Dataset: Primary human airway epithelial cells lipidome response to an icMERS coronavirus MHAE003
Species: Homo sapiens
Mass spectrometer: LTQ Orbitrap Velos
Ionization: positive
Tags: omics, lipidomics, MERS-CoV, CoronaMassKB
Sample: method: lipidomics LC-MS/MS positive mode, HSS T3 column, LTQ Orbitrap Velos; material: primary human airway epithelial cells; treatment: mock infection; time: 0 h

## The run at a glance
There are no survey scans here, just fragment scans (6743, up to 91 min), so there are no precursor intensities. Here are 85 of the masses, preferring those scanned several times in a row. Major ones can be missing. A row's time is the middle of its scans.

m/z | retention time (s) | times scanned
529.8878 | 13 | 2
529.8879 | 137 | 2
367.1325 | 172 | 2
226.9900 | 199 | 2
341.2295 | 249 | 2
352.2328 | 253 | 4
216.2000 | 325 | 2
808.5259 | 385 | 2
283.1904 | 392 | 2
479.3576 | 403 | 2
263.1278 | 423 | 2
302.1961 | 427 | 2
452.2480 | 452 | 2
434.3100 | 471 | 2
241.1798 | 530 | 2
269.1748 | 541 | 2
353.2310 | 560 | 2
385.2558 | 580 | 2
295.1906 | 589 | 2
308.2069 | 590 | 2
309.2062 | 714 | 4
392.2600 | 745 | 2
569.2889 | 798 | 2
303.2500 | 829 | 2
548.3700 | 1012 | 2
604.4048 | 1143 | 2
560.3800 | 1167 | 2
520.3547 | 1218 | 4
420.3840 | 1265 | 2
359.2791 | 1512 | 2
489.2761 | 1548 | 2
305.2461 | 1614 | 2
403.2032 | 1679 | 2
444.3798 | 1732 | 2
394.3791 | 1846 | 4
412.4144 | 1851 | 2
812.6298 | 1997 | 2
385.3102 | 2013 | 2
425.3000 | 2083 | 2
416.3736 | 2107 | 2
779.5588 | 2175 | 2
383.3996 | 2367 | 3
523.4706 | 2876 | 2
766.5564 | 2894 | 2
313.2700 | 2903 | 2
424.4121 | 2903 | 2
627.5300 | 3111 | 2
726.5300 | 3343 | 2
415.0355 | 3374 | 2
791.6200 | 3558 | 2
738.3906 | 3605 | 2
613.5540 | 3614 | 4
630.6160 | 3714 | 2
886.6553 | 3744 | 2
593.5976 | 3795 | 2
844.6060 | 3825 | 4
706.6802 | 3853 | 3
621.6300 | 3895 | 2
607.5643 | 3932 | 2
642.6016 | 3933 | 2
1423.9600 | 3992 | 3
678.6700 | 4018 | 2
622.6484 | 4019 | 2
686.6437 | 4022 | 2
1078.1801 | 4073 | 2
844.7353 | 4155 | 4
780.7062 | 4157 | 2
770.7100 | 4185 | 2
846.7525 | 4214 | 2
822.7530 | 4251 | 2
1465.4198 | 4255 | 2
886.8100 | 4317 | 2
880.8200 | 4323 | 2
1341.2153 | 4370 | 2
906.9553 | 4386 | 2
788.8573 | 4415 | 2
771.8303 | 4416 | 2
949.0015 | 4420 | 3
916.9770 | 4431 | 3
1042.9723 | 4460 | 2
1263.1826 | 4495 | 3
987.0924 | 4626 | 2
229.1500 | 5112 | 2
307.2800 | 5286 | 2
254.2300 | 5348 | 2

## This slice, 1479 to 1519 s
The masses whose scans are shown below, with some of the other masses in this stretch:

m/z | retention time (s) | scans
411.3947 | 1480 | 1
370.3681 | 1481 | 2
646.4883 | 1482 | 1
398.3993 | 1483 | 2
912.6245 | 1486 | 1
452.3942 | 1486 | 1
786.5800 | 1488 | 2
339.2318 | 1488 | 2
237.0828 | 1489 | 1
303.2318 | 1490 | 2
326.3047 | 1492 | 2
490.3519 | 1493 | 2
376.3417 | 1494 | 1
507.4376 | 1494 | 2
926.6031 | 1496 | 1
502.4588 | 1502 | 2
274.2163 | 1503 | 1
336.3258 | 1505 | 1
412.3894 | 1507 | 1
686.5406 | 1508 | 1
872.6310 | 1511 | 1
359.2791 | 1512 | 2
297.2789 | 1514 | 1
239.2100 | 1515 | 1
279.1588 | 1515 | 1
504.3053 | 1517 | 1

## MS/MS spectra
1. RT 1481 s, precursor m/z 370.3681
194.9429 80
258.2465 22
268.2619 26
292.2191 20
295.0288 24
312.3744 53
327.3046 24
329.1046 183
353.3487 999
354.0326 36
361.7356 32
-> Ion formula probably C23H48NO2+. This scan alone may not settle the call. Much of the strong signal is not assigned to this ion.

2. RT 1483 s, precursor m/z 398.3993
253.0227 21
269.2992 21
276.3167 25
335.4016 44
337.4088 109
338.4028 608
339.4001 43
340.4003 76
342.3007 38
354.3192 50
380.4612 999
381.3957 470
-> Ion formula probably C25H52NO2+. Much of the strong signal is not assigned to this ion.

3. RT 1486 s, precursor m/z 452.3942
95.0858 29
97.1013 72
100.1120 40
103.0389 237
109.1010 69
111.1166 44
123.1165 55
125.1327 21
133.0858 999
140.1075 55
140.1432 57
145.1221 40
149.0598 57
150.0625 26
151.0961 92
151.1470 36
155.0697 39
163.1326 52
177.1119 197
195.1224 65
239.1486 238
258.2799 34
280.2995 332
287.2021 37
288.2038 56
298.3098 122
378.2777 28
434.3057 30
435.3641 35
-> Tentatively CCCCCCCCCCCCCCOCCOCCOCCOCCOCCO or a related isomer (C24H50O6, [M+NH4]+). Confidence 0.68.
Peak formulas, by exact mass: 97.1013: C7H13+; 103.0389: C4H7O3+; 109.1010: C8H13+; 111.1166: C8H15+; 123.1165: C9H15+; 151.0961: C6H15O4+; 163.1326: C8H19O3+; 195.1224: C8H19O5+; 239.1486: C10H23O6+

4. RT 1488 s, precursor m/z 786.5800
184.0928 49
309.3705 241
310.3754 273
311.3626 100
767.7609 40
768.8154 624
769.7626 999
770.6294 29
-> Ion formula probably C40H82NO13+. What was isolated is the M+2 isotope of that ion.

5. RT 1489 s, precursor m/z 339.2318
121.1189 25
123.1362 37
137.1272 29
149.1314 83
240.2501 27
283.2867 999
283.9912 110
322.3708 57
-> Composition C23H31O2+; not identified further. This scan alone may not settle the call. Much of the strong signal is not assigned to this ion.

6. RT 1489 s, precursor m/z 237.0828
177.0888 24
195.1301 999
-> Likely inorganic or metal-containing ion. This scan alone may not settle the call. Confidence 0.91.

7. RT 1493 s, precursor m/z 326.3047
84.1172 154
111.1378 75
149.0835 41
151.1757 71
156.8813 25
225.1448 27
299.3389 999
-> Composition C20H40NO2+; not identified further. Much of the strong signal is not assigned to this ion.

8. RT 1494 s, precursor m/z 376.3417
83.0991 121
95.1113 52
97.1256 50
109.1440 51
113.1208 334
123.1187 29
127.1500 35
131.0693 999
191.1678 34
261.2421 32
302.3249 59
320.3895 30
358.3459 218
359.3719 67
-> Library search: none. Tentative formulas, best first: C21H46NO4+ 0.34.

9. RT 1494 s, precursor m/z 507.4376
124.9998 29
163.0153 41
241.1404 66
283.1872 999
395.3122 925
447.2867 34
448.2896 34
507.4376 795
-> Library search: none. Tentative formulas, best first: C30H60NaO4+ 0.15.

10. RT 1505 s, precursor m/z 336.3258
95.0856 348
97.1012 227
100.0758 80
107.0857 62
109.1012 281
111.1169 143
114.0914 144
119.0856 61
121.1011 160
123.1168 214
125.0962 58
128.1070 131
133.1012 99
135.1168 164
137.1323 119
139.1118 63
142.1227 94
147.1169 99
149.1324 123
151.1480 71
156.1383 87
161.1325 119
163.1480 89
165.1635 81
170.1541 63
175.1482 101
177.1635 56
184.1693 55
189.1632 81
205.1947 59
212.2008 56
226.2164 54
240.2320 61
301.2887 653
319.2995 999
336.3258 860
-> A weak lead: FA 22:2 amide, C22H41NO, [M+H]+. Confidence 0.81.
Peak formulas, by exact mass: 95.0856: C7H11+; 97.1012: C7H13+; 100.0758: C5H10NO+; 107.0857: C8H11+; 109.1012: C8H13+; 111.1169: C8H15+; 114.0914: C6H12NO+; 119.0856: C9H11+; 121.1011: C9H13+; 123.1168: C9H15+; 125.0962: C8H13O+; 128.1070: C7H14NO+; 133.1012: C10H13+; 135.1168: C10H15+; 137.1323: C10H17+; 139.1118: C9H15O+; 142.1227: C8H16NO+; 147.1169: C11H15+; 149.1324: C11H17+; 151.1480: C11H19+; 156.1383: C9H18NO+; 161.1325: C12H17+; 163.1480: C12H19+; 165.1635: C12H21+; 170.1541: C10H20NO+; 175.1482: C13H19+; 177.1635: C13H21+; 184.1693: C11H22NO+; 205.1947: C15H25+; 212.2008: C13H26NO+; 226.2164: C14H28NO+; 240.2320: C15H30NO+ (loss of C7H12); 301.2887: C22H37+ (loss of H2O + NH3); 319.2995: C22H39O+ (loss of NH3); 336.3258: C22H42NO+ precursor

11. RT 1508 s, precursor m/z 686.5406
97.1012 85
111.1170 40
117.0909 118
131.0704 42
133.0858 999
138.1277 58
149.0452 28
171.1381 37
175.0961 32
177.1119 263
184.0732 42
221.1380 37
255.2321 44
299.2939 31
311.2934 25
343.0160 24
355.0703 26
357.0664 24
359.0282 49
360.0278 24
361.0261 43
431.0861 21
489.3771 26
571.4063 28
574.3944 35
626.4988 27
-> Ion formula probably C35H76NO11+. Confidence 0.67.
Peak formulas, by exact mass: 97.1012: C7H13+; 117.0909: C6H13O2+; 131.0704: C6H11O3+; 133.0858: C6H13O3+; 177.1119: C8H17O4+; 255.2321: C16H31O2+
Ranked candidates for C35H72O11 [M+NH4]+: CCCCCCCCCCCCCCCOCCOCCOCCOCCOCCOCCOCCOCCOCCOCCO 0.40; something else 0.60

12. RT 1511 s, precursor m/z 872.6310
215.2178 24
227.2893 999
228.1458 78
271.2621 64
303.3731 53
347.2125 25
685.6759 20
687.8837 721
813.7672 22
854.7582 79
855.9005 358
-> Composition C44H90NO15+; not identified further. This scan alone may not settle the call. Much of the strong signal is not assigned to this ion.

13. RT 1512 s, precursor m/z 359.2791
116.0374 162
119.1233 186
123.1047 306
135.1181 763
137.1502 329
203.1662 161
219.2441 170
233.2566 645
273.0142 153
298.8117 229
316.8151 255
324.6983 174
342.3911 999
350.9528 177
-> Ion formula probably C20H39O5+. This ion alone may not settle the call. Much of the strong signal is not assigned to this ion.

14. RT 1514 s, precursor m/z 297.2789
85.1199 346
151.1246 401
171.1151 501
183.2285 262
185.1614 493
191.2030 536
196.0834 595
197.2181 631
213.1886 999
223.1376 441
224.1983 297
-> Ion formula probably C19H37O2+. This scan alone may not settle the call. Much of the strong signal is not assigned to this ion.

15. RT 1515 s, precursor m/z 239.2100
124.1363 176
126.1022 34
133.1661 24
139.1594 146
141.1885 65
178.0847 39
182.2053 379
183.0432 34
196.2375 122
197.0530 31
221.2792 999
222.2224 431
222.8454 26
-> Ion formula probably C14H27N2O+. This scan alone may not settle the call. Much of the strong signal is not assigned to this ion.

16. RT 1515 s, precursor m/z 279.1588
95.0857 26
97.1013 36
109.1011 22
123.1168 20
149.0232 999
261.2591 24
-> Tentatively Dibutyl phthalate, CCCCOC(=O)c1ccccc1C(=O)OCCCC or a related isomer (C16H22O4, [M+H]+). Confidence 0.51.
Peak formulas, by exact mass: 149.0232: C8H5O3+

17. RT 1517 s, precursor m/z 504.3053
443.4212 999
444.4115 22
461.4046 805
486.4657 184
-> Ion formula probably C23H48NNaO7P+. This scan alone may not settle the call. Much of the strong signal is not assigned to this ion.

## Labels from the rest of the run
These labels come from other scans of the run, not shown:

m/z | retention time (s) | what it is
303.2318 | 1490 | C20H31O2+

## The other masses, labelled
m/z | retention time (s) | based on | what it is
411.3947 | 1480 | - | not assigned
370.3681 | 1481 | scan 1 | tentatively C23H48NO2+ (the spectrum may be mixed)
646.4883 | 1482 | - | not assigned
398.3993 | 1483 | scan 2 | tentatively C25H52NO2+ (the spectrum may be mixed)
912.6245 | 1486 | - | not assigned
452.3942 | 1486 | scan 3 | tentatively CCCCCCCCCCCCCCOCCOCCOCCOCCOCCO or an isomer, C24H50O6 [M+NH4]+, usually a lab contaminant
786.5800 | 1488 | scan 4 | perhaps an isotope peak of C40H82NO13+
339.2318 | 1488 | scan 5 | probably C23H31O2+ (the spectrum may be mixed)
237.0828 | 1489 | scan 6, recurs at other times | probably an inorganic or metal-containing ion (perhaps background, or a peak's tail)
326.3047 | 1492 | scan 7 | probably C20H40NO2+ (the spectrum may be mixed)
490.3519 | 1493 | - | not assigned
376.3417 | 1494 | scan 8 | not assigned
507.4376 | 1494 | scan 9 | not assigned
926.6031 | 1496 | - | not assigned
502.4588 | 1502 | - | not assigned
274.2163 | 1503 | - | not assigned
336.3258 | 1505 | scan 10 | tentatively FA 22:2 amide, C22H41NO [M+H]+, usually a lab contaminant
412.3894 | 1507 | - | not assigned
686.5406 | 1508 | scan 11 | tentatively C35H76NO11+
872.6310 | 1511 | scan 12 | probably C44H90NO15+ (the spectrum may be mixed)
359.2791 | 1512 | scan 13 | tentatively C20H39O5+ (the spectrum may be mixed)
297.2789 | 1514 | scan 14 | tentatively C19H37O2+ (the spectrum may be mixed)
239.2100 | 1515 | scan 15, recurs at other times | tentatively C14H27N2O+ (the spectrum may be mixed) (perhaps background, or a peak's tail)
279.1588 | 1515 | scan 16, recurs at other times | tentatively Dibutyl phthalate or an isomer, C16H22O4 [M+H]+, usually a lab contaminant (perhaps background, or a peak's tail)
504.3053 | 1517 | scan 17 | tentatively C23H48NNaO7P+ (the spectrum may be mixed)